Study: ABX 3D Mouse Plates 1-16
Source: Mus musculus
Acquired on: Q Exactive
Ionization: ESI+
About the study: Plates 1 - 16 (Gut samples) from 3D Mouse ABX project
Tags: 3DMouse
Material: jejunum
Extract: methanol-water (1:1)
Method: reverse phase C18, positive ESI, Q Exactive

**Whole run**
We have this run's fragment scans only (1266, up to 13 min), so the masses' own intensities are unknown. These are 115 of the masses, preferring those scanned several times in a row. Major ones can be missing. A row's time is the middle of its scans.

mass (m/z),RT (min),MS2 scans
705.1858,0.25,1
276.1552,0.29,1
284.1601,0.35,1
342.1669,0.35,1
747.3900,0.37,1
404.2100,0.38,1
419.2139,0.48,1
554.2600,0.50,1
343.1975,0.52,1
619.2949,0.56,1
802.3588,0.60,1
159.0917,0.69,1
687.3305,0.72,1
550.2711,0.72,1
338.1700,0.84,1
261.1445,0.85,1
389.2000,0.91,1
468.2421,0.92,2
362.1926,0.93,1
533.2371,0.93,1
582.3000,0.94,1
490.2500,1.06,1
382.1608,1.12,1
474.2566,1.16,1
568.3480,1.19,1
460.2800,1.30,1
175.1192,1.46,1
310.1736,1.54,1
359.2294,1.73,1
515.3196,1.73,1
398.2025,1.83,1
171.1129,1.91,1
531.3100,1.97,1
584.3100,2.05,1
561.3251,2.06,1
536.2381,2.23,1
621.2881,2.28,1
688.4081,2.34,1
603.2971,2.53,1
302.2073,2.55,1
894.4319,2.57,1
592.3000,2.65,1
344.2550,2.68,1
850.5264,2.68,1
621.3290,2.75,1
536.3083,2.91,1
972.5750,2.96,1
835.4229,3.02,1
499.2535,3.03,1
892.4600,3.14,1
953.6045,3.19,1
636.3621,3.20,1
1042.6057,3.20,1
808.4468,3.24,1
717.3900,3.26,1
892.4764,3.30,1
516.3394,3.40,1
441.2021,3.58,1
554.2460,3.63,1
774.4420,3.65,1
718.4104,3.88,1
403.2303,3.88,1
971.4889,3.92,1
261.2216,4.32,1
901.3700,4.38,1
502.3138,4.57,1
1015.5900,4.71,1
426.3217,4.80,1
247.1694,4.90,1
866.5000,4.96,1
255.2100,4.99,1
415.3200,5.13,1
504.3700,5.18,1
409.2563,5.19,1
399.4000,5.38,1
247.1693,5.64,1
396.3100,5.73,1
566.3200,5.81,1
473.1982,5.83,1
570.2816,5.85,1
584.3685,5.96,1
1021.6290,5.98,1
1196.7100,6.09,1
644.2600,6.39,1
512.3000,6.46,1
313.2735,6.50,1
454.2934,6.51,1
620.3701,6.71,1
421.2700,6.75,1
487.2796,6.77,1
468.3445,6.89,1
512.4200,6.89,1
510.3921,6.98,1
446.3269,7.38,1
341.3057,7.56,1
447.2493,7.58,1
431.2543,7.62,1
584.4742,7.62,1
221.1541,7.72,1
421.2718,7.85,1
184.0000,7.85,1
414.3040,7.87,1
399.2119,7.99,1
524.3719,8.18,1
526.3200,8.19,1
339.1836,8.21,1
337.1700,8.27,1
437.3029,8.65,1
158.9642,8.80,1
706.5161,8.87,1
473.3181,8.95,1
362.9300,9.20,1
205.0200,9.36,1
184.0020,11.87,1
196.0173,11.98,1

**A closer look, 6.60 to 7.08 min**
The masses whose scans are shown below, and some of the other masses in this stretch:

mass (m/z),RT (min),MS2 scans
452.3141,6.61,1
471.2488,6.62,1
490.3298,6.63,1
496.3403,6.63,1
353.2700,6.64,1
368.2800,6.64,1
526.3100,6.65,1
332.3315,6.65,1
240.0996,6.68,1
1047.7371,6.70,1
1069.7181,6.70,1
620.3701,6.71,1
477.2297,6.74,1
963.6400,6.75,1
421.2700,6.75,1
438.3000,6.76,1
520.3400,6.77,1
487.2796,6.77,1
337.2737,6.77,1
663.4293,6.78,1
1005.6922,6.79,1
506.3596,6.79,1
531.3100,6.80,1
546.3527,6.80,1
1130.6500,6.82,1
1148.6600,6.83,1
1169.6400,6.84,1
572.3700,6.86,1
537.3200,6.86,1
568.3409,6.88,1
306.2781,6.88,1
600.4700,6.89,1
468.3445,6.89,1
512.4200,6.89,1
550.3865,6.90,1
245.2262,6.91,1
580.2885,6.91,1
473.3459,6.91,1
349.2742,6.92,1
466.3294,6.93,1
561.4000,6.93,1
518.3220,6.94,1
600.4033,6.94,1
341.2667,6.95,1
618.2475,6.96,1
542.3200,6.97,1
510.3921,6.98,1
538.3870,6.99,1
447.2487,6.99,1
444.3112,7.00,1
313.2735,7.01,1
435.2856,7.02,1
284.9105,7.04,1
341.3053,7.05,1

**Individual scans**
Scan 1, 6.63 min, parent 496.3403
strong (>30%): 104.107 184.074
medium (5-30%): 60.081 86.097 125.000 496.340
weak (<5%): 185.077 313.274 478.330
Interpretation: lysophosphatidylcholine; LPC 16:0; C24H50NO7P; [M+H]+.

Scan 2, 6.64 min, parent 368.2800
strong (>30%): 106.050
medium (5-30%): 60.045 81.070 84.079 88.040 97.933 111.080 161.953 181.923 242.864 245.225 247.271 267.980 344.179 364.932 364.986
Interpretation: Ion formula C21H38NO4+; adduct and structure open. (p = 1.00) Likely class: Carboxylic acids and derivatives.

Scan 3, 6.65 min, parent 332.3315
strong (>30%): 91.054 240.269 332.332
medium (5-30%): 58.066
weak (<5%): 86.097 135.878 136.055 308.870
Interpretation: Ion formula C23H42N+; adduct and structure open. (p = 1.00) Likely class: Benzene and substituted derivatives.

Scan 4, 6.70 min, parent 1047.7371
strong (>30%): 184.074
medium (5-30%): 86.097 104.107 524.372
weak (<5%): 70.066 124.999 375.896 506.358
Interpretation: Fragments: 184.074 C5H15NO4P+, 104.107 C5H14NO+, 86.097 C5H12N+. Ion formula C52H109N2O14P2+; adduct and structure open. (p = 0.99) Likely class: Glycerophospholipids.

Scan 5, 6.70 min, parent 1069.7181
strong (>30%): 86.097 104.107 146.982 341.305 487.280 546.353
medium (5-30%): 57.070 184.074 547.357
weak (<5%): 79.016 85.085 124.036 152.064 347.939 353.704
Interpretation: Peaks explained: 146.982 C2H5NaO4P+, 104.107 C5H14NO+, 86.097 C5H12N+, 57.070 C4H9+. Ion formula C52H108N2NaO14P2+; adduct and structure open. (p = 0.94) Likely class: Glycerophospholipids.

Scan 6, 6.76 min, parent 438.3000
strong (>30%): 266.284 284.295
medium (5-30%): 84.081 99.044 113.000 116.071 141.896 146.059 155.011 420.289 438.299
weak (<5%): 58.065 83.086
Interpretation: C21H44NO6P, [M+H]+: LPE O-16:1 or an isomer (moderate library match). Compound class: ether lysophosphatidylethanolamine.

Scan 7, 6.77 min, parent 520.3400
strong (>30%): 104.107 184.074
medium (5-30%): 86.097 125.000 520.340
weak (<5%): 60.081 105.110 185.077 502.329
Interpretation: [M+H]+ of LPC 18:2, C26H50NO7P (rule-based lipid annotation). The chain is known only by its carbons and double bonds.

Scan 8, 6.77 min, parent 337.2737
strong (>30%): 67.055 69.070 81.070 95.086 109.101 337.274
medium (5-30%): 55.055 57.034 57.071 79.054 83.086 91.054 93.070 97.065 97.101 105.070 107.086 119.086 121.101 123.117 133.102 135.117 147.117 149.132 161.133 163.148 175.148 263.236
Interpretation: Ion formula C21H37O3+; adduct and structure open. (p = 1.00)

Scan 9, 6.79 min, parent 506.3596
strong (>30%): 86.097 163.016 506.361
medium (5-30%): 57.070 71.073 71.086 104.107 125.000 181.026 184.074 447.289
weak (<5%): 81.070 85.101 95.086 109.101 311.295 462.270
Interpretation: Fragment formulas: 163.016 C5H8O4P+, 86.097 C5H12N+. Ion formula C26H53NO6P+; adduct and structure open. (p = 1.00) Likely class: Glycerophospholipids.

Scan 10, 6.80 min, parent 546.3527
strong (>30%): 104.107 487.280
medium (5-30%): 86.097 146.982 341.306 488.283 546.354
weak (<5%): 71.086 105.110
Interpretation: Ion formula C26H54NNaO7P+; adduct and structure open. (p = 1.00) Likely class: Glycerophospholipids.

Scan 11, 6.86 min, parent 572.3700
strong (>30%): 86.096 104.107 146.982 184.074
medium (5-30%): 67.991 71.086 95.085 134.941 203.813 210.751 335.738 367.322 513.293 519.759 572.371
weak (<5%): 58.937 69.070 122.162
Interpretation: [M+Na]+ of LPC 20:1, C28H56NO7P. This ion alone may not settle the call. (p = 0.92)

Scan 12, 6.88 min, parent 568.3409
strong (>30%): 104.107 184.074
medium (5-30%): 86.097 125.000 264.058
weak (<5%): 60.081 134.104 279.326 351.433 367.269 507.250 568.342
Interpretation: Lipid: LPC 22:6 (C30H50NO7P, [M+H]+).

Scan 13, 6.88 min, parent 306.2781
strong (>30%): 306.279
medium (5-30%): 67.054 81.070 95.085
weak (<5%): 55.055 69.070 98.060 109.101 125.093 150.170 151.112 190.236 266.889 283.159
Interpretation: Ion formula C20H36NO+; adduct and structure open. (p = 0.99)

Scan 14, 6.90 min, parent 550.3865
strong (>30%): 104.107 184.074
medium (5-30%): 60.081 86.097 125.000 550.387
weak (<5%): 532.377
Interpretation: Elutes with scan 11, and together they fit one molecule, C28H56NO7P, as [M+Na]+ there and [M+H]+ here. LPC 20:1, C28H56NO7P, [M+H]+; lysophosphatidylcholine by its class-specific fragments.

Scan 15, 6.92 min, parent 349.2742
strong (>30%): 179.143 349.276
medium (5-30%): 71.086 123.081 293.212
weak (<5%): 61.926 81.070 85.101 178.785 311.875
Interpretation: Ion formula C22H37O3+; adduct and structure open. (p = 0.99)

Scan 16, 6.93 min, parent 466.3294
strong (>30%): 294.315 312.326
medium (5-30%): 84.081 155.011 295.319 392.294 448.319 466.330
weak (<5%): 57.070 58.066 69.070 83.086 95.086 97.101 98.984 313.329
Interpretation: Fragment formulas: 448.319 C23H47NO5P+, 312.326 C20H42NO+, 294.315 C20H40N+. Ion C23H49NO6P+, likely [M+H]+ of C23H48NO6P; structure open. (p = 0.97) Likely class: Glycerophospholipids.

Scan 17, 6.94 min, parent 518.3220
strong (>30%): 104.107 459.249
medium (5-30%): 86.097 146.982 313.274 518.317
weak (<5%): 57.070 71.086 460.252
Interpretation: C24H50NO7P, seen as [M+Na]+: LPC 16:0. Class: lysophosphatidylcholine.

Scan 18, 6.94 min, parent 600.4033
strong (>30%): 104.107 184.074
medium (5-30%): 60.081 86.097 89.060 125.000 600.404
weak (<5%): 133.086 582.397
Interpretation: Level 3: LPC 24:4 | C32H58NO7P | [M+H]+.

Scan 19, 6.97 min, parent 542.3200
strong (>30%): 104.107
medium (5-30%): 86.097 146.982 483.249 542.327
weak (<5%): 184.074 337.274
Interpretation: Ion C26H50NNaO7P+, likely [M+Na]+ of C26H50NO7P; structure open. (p = 0.99) Likely class: Glycerophospholipids.

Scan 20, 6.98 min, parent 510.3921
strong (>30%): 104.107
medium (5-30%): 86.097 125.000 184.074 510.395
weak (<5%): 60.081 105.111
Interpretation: Fragment formulas: 184.074 C5H15NO4P+, 125.000 C2H6O4P+, 104.107 C5H14NO+, 86.097 C5H12N+, 60.081 C3H10N+. C26H56NO6P, seen as [M+H]+: LPC O-18:0. Class: ether lysophosphatidylcholine.

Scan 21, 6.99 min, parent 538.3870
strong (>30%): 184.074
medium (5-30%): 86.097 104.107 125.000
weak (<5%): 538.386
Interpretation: lysophosphatidylcholine; LPC 19:0; C27H56NO7P; [M+H]+.

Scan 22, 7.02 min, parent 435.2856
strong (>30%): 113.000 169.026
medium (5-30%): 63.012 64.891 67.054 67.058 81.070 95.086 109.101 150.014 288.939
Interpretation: Fragments: 169.026 C4H10O5P+, 113.000 CH6O4P+, 95.086 C7H11+, 81.070 C6H9+. Ion C22H44O6P+, likely [M+H]+ of C22H43O6P; structure open. (p = 0.95).
Candidates for C22H43O6P [M+H]+, with the chance of each:
- 15% CCCCCCCCC=CCCCCCCC=COCC(O)COP(=O)(O)OC (in silico)
- 85% something else

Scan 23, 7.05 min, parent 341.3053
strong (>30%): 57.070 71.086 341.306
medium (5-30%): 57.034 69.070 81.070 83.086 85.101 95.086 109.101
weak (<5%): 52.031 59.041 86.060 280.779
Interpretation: Ion formula C21H41O3+; adduct and structure open. (p = 1.00) Likely class: Glycerolipids.

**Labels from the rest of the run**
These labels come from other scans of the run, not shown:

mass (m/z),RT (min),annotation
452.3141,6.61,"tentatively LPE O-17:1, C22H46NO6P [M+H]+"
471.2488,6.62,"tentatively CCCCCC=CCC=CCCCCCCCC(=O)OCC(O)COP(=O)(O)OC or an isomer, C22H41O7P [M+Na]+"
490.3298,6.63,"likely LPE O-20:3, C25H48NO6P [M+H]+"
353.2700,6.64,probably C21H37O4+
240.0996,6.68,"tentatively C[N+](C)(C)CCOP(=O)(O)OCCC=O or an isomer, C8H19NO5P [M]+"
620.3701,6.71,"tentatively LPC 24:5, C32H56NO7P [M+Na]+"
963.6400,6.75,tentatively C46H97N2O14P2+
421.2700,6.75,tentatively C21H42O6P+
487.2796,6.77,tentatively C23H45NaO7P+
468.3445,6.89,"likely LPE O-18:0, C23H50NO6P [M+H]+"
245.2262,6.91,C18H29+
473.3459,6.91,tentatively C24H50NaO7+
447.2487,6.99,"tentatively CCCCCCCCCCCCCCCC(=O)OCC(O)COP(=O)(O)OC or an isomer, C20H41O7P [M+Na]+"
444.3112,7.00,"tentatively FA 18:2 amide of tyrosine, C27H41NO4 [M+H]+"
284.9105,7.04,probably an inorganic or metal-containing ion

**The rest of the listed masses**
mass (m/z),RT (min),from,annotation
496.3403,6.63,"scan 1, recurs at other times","LPC 16:0, C24H50NO7P [M+H]+ (perhaps background, or a peak's tail)"
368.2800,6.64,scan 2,C21H38NO4+
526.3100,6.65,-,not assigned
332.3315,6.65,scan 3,C23H42N+
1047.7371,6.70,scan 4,C52H109N2O14P2+
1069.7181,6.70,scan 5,C52H108N2NaO14P2+
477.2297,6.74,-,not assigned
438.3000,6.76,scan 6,"tentatively LPE O-16:1 or an isomer, C21H44NO6P [M+H]+"
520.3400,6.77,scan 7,"LPC 18:2, C26H50NO7P [M+H]+"
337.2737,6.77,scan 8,C21H37O3+
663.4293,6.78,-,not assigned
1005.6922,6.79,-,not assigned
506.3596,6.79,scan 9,C26H53NO6P+
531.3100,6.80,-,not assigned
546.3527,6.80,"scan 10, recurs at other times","C26H54NNaO7P+ (perhaps background, or a peak's tail)"
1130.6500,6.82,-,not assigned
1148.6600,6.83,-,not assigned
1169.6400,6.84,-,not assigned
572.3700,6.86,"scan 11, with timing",probably [M+Na]+ of the molecule that gives 550.3865 (LPC 20:1)
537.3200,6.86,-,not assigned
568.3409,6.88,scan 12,"LPC 22:6, C30H50NO7P [M+H]+"
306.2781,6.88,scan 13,C20H36NO+
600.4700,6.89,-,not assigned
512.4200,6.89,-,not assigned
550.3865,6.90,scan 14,"LPC 20:1, C28H56NO7P [M+H]+"
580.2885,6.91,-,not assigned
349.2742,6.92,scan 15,C22H37O3+
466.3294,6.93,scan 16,probably C23H48NO6P [M+H]+
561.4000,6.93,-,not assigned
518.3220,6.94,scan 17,"putatively LPC 16:0, C24H50NO7P [M+Na]+"
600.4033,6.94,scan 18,"LPC 24:4, C32H58NO7P [M+H]+"
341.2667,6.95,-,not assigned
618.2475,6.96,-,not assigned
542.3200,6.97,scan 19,probably C26H50NO7P [M+Na]+
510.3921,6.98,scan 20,"putatively LPC O-18:0, C26H56NO6P [M+H]+"
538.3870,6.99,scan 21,"LPC 19:0, C27H56NO7P [M+H]+"
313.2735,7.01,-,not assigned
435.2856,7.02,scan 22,probably C22H43O6P [M+H]+
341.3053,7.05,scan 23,C21H41O3+

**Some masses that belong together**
- At 6.90 min, 2 masses probably come from one molecule, LPC 20:1 (C28H56NO7P): 550.3865 [M+H]+ and 572.3700 [M+Na]+.